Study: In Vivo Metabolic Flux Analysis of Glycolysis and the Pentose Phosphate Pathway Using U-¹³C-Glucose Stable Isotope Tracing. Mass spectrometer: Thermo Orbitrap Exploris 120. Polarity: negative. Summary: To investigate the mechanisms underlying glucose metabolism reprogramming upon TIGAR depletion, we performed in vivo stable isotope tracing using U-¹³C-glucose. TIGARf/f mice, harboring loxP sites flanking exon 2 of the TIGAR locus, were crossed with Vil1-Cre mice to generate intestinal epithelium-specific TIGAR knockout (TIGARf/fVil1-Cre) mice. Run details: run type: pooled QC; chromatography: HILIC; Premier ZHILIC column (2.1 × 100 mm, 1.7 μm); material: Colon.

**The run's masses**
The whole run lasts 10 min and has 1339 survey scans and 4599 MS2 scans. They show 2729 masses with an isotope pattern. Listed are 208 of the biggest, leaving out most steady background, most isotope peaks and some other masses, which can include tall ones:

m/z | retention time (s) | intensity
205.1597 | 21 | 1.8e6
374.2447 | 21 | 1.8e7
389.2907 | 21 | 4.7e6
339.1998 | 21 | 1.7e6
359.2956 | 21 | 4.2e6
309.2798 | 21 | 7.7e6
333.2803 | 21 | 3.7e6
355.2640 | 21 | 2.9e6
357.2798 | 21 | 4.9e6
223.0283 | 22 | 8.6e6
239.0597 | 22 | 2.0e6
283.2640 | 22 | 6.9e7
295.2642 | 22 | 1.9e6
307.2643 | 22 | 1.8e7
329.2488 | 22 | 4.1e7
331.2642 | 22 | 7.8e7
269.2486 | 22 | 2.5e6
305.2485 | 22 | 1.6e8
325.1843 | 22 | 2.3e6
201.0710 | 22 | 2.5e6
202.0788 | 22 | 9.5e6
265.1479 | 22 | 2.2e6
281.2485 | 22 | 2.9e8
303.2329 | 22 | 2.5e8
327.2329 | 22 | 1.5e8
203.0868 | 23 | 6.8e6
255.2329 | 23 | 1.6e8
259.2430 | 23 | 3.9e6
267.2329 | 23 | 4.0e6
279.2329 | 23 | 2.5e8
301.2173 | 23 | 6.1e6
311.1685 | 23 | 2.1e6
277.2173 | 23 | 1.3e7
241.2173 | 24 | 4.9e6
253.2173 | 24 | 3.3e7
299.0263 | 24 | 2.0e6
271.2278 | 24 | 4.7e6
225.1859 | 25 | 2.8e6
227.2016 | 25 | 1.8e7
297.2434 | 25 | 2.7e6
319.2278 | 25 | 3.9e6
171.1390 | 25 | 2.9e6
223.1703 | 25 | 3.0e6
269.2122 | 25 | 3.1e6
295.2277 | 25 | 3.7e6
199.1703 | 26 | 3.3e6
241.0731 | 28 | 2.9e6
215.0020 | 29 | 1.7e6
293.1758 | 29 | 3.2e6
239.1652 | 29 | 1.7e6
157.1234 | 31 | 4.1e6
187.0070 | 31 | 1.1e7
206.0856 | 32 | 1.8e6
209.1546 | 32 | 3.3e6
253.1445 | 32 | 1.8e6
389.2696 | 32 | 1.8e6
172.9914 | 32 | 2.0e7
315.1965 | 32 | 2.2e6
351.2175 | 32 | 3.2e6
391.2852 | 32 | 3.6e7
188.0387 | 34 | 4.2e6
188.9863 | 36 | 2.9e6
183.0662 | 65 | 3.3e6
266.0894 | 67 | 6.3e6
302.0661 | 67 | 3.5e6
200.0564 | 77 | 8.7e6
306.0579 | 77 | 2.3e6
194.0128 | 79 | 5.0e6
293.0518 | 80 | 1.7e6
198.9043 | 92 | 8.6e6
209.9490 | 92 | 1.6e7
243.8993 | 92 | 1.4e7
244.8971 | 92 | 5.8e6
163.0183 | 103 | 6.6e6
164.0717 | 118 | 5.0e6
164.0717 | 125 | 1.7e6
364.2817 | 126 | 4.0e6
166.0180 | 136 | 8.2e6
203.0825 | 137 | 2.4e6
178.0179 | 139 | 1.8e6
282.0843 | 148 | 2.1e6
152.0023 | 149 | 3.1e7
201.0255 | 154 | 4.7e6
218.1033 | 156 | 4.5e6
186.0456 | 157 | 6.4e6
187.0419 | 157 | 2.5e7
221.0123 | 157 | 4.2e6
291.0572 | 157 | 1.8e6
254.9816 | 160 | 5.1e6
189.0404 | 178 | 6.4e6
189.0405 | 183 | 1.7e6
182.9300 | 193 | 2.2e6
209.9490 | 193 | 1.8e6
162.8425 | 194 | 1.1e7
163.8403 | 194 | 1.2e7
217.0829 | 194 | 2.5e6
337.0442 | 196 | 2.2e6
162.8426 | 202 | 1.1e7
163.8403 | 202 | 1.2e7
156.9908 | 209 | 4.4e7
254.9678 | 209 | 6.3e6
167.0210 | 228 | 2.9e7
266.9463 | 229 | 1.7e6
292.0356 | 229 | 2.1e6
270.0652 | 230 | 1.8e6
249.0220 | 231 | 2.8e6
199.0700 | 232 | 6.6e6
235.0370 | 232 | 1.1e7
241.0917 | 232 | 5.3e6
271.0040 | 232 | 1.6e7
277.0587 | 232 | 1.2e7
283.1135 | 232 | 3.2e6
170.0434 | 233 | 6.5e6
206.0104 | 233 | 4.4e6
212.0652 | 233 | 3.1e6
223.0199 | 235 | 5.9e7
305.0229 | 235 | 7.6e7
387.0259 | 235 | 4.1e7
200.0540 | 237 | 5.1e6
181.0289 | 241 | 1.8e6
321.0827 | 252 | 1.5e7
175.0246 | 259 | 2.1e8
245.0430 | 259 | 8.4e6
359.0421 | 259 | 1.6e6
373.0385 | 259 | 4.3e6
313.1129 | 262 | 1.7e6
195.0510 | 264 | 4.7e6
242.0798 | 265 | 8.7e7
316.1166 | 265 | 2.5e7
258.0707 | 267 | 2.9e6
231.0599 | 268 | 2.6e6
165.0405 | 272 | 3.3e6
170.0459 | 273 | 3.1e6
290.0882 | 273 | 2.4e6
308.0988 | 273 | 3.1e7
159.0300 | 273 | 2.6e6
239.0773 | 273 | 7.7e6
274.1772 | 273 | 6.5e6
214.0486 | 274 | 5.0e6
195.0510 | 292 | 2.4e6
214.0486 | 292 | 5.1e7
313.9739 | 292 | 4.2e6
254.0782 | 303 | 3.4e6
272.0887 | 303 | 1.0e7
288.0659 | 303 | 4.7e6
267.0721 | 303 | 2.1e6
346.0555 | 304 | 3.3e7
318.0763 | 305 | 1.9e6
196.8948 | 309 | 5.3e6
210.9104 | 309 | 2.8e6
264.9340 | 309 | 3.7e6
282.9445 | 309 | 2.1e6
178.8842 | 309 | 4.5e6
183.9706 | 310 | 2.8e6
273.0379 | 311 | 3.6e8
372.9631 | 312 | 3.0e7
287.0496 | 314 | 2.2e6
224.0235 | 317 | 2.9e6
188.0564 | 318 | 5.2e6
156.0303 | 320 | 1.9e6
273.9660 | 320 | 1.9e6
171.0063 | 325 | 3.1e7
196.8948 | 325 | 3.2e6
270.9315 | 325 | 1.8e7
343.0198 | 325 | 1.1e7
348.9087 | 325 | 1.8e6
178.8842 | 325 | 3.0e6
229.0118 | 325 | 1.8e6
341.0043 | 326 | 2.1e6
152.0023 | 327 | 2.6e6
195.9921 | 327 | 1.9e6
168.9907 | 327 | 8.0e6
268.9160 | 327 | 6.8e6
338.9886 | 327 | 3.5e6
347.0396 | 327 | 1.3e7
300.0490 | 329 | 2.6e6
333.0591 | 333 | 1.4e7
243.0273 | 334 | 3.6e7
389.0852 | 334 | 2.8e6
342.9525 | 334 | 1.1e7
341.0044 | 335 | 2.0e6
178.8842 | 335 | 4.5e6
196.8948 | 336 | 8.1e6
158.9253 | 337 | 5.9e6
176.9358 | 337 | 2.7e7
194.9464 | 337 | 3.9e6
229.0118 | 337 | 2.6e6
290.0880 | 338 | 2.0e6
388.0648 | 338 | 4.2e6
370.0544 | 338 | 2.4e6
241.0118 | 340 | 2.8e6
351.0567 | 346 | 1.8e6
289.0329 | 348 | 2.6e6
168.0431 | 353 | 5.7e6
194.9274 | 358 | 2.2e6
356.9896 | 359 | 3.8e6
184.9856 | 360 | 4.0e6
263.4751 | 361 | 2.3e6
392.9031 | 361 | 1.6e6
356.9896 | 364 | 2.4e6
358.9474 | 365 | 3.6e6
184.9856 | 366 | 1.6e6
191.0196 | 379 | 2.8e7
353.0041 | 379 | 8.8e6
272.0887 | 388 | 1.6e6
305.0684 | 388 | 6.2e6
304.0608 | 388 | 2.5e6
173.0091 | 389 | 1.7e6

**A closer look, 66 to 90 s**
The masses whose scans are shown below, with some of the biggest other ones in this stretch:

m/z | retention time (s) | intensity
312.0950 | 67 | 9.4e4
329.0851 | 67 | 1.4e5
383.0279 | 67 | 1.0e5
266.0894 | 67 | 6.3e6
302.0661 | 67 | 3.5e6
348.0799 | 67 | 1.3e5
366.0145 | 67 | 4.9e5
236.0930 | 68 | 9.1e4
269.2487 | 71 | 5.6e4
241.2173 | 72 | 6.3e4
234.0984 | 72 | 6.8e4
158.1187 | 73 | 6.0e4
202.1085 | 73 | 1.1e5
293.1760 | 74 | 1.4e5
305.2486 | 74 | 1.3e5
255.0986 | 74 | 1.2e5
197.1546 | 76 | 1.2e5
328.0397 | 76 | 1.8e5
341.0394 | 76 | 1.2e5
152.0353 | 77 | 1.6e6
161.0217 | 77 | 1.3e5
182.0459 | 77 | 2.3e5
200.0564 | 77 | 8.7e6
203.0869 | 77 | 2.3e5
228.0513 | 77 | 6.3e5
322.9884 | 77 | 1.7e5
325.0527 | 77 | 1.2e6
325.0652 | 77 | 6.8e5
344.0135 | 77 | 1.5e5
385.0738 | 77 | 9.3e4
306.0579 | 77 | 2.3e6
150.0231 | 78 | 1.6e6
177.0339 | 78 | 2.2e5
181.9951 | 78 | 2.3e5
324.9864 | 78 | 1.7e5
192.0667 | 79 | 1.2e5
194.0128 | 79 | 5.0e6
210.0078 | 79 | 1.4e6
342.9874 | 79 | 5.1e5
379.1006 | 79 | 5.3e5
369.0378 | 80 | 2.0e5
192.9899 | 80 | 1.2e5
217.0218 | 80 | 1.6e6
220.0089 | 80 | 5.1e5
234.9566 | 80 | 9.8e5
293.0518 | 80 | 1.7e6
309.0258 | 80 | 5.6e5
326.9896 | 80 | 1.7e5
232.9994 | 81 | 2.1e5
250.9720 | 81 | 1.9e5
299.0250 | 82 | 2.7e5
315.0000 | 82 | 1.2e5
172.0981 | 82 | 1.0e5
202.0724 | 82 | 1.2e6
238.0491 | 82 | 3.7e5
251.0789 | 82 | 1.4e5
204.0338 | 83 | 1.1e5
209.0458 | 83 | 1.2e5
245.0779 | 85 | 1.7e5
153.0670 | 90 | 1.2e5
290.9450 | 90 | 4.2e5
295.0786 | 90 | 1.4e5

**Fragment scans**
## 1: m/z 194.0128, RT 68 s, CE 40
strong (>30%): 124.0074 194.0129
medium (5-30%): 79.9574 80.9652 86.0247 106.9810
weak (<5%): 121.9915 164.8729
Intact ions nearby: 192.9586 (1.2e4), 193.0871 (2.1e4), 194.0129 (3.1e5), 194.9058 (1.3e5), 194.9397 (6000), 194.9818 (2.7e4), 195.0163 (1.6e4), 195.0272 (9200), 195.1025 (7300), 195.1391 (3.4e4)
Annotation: Ion C5H8NO5S-, likely [M-H]- of C5H9NO5S; structure open. Likely class: Organic sulfonic acids and derivatives.
Peak assignments: m/z 80.9652 HO3S- | m/z 86.0247 C3H4NO2- | m/z 106.9810 C2H3O3S- (C3H5NO2 lost) | m/z 121.9915 C2H4NO3S- (C3H4O2 lost) | m/z 124.0074 C2H6NO3S- (C3H2O2 lost) | m/z 194.0129 C5H8NO5S- precursor
Possible structures for C5H9NO5S [M-H]- (probability): 22% 2-(2-oxopropanoylamino)ethanesulfonic acid, CC(=O)C(=O)NCCS(=O)(=O)O (in silico) | 78% something else

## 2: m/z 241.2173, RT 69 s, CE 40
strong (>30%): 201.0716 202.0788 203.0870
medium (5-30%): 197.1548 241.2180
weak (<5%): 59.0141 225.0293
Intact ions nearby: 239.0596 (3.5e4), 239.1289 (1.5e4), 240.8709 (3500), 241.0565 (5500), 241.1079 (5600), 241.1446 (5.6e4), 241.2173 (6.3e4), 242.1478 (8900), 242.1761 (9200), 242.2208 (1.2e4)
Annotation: The ion is C15H29O2-. Some main peaks are unassigned, so the spectrum may be mixed. The spectrum may be mixed.

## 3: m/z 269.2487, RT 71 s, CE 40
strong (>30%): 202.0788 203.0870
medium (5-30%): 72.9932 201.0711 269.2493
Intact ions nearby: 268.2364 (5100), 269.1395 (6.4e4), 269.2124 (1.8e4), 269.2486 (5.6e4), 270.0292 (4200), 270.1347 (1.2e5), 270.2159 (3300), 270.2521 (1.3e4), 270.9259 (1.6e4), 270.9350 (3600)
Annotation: Tentative composition C17H33O2-. Some main peaks are unassigned, so the spectrum may be mixed. The spectrum may be mixed.

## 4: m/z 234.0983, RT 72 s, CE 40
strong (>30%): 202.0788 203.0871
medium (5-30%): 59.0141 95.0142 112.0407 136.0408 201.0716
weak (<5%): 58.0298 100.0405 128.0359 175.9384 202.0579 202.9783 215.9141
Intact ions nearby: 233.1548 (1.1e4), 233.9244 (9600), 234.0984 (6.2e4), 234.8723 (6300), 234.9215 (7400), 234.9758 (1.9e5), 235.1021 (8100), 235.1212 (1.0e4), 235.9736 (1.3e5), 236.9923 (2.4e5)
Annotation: By mass alone: 112.0407 C5H6NO2-, 59.0141 C2H3O2-. No confident formula. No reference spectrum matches.

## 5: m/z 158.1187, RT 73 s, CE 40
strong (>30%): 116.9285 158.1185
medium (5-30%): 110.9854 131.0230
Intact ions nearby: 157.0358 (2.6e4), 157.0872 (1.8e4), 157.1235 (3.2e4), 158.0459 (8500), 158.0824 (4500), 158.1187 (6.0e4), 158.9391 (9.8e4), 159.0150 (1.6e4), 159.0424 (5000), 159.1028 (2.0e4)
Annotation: Tentative composition C8H16NO2-.

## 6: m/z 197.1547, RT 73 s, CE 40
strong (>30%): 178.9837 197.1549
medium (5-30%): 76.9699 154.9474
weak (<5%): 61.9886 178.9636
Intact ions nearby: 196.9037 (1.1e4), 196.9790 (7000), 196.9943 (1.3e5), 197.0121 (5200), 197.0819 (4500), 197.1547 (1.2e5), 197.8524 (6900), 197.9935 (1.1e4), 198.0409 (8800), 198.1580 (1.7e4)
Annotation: Tentative composition C12H21O2-. Some main peaks are unassigned, so the spectrum may be mixed. The spectrum may be mixed.

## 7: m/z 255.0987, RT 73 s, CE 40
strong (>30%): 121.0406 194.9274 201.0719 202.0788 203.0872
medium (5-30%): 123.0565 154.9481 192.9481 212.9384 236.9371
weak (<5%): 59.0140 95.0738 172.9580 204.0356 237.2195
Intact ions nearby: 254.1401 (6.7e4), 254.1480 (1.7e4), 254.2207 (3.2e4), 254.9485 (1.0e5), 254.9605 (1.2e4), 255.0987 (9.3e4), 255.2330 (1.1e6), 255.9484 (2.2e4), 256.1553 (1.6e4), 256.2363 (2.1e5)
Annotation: Tentative composition C11H15N2O5-. The spectrum may be mixed.

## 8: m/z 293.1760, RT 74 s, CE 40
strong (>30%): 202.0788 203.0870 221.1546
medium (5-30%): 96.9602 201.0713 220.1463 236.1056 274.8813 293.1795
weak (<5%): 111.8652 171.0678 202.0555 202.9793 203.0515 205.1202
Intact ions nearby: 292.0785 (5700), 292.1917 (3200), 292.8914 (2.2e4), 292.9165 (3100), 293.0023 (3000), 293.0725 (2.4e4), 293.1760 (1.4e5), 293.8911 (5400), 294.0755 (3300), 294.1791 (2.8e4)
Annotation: Tentative composition C17H25O4-. Some main peaks are unassigned, so the spectrum may be mixed.

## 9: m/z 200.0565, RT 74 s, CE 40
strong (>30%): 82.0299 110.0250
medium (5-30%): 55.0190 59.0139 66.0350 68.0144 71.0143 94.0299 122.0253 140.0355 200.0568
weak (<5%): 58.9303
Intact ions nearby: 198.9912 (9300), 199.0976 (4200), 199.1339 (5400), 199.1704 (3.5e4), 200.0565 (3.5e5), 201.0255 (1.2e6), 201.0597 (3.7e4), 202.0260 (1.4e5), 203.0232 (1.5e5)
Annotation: Tentative composition C8H10NO5-. A better scan would help confirm this.
Peak assignments: m/z 55.0190 C3H3O- | m/z 59.0139 C2H3O2- | m/z 66.0350 C4H4N- | m/z 68.0144 C3H2NO- | m/z 71.0143 C3H3O2- | m/z 82.0299 C4H4NO- | m/z 94.0299 C5H4NO- | m/z 110.0250 C5H4NO2- (C3H6O3 lost) | m/z 122.0253 C6H4NO2- (C2H6O3 lost) | m/z 140.0355 C6H6NO3- (C2H4O2 lost) | m/z 200.0568 C8H10NO5- precursor

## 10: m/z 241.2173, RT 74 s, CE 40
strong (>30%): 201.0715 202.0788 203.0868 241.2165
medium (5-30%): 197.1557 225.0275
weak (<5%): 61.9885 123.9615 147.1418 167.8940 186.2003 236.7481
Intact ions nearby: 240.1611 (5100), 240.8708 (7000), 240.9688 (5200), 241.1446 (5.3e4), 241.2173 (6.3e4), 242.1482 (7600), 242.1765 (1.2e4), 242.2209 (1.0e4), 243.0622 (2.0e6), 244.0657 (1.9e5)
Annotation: The ion is C15H29O2-. Some main peaks are unassigned, so the spectrum may be mixed. The spectrum may be mixed.

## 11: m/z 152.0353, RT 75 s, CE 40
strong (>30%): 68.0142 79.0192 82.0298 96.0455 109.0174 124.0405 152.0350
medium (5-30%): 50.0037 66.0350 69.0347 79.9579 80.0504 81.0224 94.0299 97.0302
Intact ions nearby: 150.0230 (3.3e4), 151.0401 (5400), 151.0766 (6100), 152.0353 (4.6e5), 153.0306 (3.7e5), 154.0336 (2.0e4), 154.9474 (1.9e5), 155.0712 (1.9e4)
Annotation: The ion is C7H6NO3-.
Peak assignments: m/z 50.0037 C3N- | m/z 66.0350 C4H4N- (C3H2O3 lost) | m/z 68.0142 C3H2NO- (C4H4O2 lost) | m/z 69.0347 C4H5O- (C3HNO2 lost) | m/z 79.0192 C5H3O- (C2H3NO2 lost) | m/z 80.0504 C5H6N- (C2O3 lost) | m/z 81.0224 C4H3NO-• | m/z 82.0298 C4H4NO- (C3H2O2 lost) | m/z 94.0299 C5H4NO- (C2H2O2 lost) | m/z 96.0455 C5H6NO- (C2O2 lost) | m/z 97.0302 C5H5O2- (C2HNO lost) | m/z 109.0174 C5H3NO2-• | m/z 124.0405 C6H6NO2- (CO lost) | m/z 152.0350 C7H6NO3- precursor

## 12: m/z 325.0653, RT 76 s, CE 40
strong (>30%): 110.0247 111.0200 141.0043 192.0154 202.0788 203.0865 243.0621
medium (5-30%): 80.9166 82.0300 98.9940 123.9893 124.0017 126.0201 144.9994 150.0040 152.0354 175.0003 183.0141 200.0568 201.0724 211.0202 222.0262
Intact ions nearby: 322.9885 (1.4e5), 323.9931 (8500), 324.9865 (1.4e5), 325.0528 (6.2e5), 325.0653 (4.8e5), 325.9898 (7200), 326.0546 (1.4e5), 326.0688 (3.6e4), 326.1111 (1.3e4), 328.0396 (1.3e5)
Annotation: By mass alone: 126.0201 C5H4NO3-, 111.0200 C4H3N2O2-, 110.0247 C5H4NO2-, 82.0300 C4H4NO-. No confident formula. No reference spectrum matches. The spectrum may be mixed.

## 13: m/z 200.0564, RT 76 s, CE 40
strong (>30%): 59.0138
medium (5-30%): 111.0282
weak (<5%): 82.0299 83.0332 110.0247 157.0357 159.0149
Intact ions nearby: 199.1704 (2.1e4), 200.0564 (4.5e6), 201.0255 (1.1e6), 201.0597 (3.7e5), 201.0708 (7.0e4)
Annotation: Tentative composition C8H10NO5-.
Peak assignments: m/z 59.0138 C2H3O2-

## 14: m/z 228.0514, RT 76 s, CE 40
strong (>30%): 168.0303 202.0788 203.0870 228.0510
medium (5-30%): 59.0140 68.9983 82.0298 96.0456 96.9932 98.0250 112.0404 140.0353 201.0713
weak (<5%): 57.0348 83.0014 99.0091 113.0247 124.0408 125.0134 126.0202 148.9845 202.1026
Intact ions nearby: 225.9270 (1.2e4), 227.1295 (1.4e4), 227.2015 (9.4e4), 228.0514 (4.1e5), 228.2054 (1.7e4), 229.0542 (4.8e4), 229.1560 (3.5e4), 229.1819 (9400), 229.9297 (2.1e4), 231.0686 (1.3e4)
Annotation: Tentative composition C9H10NO6-. Another ion of the same compound would help confirm this.
Peak assignments: m/z 59.0140 C2H3O2- | m/z 68.9983 C3HO2- | m/z 82.0298 C4H4NO- | m/z 96.0456 C5H6NO- | m/z 96.9932 C4HO3- | m/z 98.0250 C4H4NO2- | m/z 112.0404 C5H6NO2- | m/z 126.0202 C5H4NO3- | m/z 140.0353 C6H6NO3- (C3H4O3 lost) | m/z 168.0303 C7H6NO4- (C2H4O2 lost) | m/z 228.0510 C9H10NO6- precursor

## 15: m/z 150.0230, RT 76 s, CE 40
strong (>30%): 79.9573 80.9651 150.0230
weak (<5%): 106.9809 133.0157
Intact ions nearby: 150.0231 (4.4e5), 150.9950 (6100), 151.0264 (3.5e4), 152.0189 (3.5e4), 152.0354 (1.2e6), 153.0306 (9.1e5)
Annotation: Ion C4H8NO3S-, likely [M-H]- of C4H9NO3S; structure open.
Peak assignments: m/z 80.9651 HO3S- (C4H7N lost) | m/z 150.0230 C4H8NO3S- precursor
Possible structures for C4H9NO3S [M-H]- (probability): 23% 2-(ethylideneamino)ethanesulfonic acid, CC=NCCS(=O)(=O)O | 21% 1-(ethenylamino)ethanesulfonic acid, C=CNC(C)S(=O)(=O)O | 7% pyrrolidine-2-sulfonic acid, O=S(=O)(O)C1CCCN1 | 49% something else

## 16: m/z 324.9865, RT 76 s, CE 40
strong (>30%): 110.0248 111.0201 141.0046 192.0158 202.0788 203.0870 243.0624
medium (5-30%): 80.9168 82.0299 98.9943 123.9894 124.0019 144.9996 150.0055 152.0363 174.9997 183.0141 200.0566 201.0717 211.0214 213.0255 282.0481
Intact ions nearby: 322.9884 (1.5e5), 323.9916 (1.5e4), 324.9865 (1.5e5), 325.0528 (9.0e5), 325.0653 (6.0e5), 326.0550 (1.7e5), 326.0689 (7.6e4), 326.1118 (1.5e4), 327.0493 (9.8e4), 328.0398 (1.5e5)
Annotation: By mass alone: 111.0201 C4H3N2O2-, 110.0248 C5H4NO2-, 82.0299 C4H4NO-. No confident formula. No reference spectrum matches. The spectrum may be mixed.

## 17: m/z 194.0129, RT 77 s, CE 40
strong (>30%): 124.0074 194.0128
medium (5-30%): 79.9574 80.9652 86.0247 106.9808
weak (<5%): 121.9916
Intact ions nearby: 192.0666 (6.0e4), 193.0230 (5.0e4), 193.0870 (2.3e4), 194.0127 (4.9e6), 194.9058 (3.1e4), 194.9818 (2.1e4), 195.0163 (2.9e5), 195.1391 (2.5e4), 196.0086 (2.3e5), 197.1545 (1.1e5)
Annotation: The ion is C5H8NO5S-. Likely class: Organic sulfonic acids and derivatives.
Peak assignments: m/z 80.9652 HO3S- | m/z 86.0247 C3H4NO2- | m/z 106.9808 C2H3O3S- (C3H5NO2 lost) | m/z 121.9916 C2H4NO3S- (C3H4O2 lost) | m/z 124.0074 C2H6NO3S- (C3H2O2 lost) | m/z 194.0128 C5H8NO5S- precursor

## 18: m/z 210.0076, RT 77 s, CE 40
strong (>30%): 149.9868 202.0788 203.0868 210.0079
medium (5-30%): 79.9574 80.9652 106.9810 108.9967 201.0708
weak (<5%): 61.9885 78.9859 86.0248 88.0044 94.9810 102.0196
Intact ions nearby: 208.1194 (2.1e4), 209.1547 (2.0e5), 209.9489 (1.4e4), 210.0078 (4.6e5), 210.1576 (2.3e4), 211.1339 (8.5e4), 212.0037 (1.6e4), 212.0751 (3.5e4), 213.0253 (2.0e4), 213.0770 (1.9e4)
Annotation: The ion is C5H8NO6S-. Likely class: Carboxylic acids and derivatives.
Peak assignments: m/z 78.9859 CH3O2S- | m/z 80.9652 HO3S- | m/z 88.0044 C2H2NO3- | m/z 94.9810 CH3O3S- | m/z 102.0196 C3H4NO3- | m/z 106.9810 C2H3O3S- | m/z 108.9967 C2H5O3S- | m/z 149.9868 C3H4NO4S- (C2H4O2 lost) | m/z 210.0079 C5H8NO6S- precursor

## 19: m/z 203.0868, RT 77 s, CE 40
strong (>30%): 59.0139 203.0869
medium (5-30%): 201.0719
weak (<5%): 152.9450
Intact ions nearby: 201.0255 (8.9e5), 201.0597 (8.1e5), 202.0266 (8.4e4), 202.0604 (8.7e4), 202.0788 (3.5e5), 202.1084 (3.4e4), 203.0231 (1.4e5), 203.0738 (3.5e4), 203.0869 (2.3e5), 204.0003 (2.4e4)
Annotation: Tentative composition C16H11-. Possibly formed in the source. The spectrum may be mixed.

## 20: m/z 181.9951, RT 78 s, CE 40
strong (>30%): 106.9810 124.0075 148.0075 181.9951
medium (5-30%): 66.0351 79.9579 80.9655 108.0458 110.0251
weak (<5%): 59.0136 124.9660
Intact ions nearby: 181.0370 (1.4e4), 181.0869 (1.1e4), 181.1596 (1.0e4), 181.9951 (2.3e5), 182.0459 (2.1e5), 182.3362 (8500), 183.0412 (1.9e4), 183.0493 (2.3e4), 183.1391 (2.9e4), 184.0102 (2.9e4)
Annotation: Ion C4H8NO3S2-, likely [M-H]- of C4H9NO3S2; structure open. Likely class: Organic sulfonic acids and derivatives.
Peak assignments: m/z 59.0136 C2H3O2- | m/z 66.0351 C4H4N- | m/z 80.9655 HO3S- | m/z 106.9810 C2H3O3S- (C2H5NS lost) | m/z 124.0075 C2H6NO3S- (C2H2S lost) | m/z 148.0075 C4H6NO3S- (H2S lost) | m/z 181.9951 C4H8NO3S2- precursor

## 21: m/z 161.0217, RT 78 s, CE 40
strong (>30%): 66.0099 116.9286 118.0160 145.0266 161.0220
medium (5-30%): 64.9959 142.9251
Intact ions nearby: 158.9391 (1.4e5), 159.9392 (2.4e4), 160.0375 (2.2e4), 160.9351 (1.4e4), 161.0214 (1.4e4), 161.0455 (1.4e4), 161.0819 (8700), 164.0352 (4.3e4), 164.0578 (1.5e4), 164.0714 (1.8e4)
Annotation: Tentative composition C5HN6O-. The spectrum may be mixed.

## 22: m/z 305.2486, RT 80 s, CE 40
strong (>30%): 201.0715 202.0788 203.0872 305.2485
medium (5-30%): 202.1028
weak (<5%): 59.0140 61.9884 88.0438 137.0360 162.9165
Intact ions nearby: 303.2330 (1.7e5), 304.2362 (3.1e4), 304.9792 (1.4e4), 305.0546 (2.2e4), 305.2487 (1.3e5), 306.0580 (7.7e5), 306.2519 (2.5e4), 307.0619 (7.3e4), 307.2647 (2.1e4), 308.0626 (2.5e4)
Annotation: Ion C20H33O2-, likely [M-H]- of C20H34O2; structure open. Some main peaks are unassigned, so the spectrum may be mixed.

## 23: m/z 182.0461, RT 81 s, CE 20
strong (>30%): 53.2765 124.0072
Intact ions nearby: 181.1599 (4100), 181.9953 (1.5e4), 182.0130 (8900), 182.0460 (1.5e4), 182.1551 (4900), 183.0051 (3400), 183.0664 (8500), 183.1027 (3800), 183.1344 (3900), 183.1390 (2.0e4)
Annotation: The ion is C8H8NO4-. A better scan would help confirm this. The spectrum may be mixed.

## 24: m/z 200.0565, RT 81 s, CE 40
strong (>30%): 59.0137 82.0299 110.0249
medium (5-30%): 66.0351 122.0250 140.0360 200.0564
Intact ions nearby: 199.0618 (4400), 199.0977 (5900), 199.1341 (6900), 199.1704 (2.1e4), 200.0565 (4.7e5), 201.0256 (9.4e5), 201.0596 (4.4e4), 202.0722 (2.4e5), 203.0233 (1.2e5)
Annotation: The ion is C8H10NO5-. A better scan would help confirm this.
Peak assignments: m/z 59.0137 C2H3O2- | m/z 66.0351 C4H4N- | m/z 82.0299 C4H4NO- | m/z 110.0249 C5H4NO2- (C3H6O3 lost) | m/z 122.0250 C6H4NO2- (C2H6O3 lost) | m/z 140.0360 C6H6NO3- (C2H4O2 lost) | m/z 200.0564 C8H10NO5- precursor

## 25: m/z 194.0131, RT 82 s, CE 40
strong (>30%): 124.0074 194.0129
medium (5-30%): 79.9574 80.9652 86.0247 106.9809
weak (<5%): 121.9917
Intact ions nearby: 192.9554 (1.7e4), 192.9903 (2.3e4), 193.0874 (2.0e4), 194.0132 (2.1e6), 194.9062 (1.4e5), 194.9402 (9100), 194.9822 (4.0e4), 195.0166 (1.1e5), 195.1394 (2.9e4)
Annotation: The ion is C5H8NO5S-.
Peak assignments: m/z 80.9652 HO3S- | m/z 86.0247 C3H4NO2- | m/z 106.9809 C2H3O3S- (C3H5NO2 lost) | m/z 121.9917 C2H4NO3S- (C3H4O2 lost) | m/z 124.0074 C2H6NO3S- (C3H2O2 lost) | m/z 194.0129 C5H8NO5S- precursor

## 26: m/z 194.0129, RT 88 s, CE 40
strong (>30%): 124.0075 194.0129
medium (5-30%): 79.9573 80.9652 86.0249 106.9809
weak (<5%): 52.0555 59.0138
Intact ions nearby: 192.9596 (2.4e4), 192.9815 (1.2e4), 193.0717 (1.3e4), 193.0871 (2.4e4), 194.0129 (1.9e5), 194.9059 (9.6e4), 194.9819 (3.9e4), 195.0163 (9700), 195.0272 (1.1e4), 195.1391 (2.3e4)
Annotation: Ion C5H8NO5S-, likely [M-H]- of C5H9NO5S; structure open. Likely class: Organic sulfonic acids and derivatives.
Peak assignments: m/z 59.0138 C2H3O2- | m/z 80.9652 HO3S- | m/z 86.0249 C3H4NO2- | m/z 106.9809 C2H3O3S- (C3H5NO2 lost) | m/z 124.0075 C2H6NO3S- (C3H2O2 lost) | m/z 194.0129 C5H8NO5S- precursor
Possible structures for C5H9NO5S [M-H]- (probability): 22% 2-(2-oxopropanoylamino)ethanesulfonic acid, CC(=O)C(=O)NCCS(=O)(=O)O (in silico) | 78% something else

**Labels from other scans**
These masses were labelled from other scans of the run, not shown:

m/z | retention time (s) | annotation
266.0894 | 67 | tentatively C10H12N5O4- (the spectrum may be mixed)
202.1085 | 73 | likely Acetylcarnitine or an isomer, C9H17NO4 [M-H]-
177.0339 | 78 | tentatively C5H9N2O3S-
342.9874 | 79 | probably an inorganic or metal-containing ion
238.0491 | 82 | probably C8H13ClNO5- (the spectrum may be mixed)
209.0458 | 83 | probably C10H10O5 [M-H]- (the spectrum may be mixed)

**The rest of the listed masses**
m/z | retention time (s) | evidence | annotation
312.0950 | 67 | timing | probably [M+HCOO]- of the molecule that gives 266.0894 (tentatively C10H13N5O4)
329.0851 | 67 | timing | probably [M+NO3]- of the molecule that gives 266.0894 (tentatively C10H13N5O4)
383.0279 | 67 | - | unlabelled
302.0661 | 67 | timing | probably [M+Cl]- of the molecule that gives 266.0894 (tentatively C10H13N5O4)
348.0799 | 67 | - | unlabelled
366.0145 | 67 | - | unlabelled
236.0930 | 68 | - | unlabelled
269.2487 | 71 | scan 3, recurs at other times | tentatively C17H33O2- (the spectrum may be mixed) (perhaps background, or a peak's tail)
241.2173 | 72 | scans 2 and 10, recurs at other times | probably C15H29O2- (the spectrum may be mixed) (perhaps background, or a peak's tail)
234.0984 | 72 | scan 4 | unlabelled
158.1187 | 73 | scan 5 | tentatively C8H16NO2-
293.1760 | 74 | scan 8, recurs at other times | tentatively C17H25O4- (the spectrum may be mixed) (perhaps background, or a peak's tail)
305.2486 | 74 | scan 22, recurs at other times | probably C20H34O2 [M-H]- (the spectrum may be mixed) (perhaps background, or a peak's tail)
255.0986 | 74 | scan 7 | tentatively C11H15N2O5- (the spectrum may be mixed)
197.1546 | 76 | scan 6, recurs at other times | tentatively C12H21O2- (the spectrum may be mixed) (perhaps background, or a peak's tail)
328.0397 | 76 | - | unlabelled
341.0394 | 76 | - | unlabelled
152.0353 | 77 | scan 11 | C7H6NO3-
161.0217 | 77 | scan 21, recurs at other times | tentatively C5HN6O- (the spectrum may be mixed) (perhaps background, or a peak's tail)
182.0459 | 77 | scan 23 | probably C8H8NO4- (the spectrum may be mixed)
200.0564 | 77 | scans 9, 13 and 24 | tentatively C8H10NO5-
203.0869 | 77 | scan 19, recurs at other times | tentatively C16H11- (the spectrum may be mixed) (perhaps background, or a peak's tail)
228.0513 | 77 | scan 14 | tentatively C9H10NO6-
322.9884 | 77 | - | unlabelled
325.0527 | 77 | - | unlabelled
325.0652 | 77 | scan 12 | unlabelled
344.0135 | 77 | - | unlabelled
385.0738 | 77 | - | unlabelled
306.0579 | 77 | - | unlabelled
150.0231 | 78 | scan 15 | probably C4H9NO3S [M-H]-
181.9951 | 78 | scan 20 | probably C4H9NO3S2 [M-H]-
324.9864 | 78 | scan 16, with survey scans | probably an isotope peak of 322.9884
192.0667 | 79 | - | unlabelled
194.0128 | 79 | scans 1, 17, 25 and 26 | probably C5H9NO5S [M-H]-
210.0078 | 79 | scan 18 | C5H8NO6S-
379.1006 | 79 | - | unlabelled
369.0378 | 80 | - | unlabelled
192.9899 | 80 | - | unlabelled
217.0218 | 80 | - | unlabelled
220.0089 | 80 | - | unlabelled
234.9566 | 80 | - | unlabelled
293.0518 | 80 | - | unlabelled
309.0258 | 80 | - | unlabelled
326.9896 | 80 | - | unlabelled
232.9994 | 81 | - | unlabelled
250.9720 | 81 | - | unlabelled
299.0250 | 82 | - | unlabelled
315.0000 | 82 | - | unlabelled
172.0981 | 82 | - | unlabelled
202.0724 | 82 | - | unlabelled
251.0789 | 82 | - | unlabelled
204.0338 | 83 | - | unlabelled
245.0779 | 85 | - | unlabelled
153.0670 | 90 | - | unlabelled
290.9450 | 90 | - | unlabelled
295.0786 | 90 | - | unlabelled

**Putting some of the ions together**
- At 67 s, 4 masses probably come from one molecule, C10H13N5O4: 266.0894 [M-H]-, 312.0950 [M+HCOO]-, 302.0661 [M+Cl]- and 329.0851 [M+NO3]-.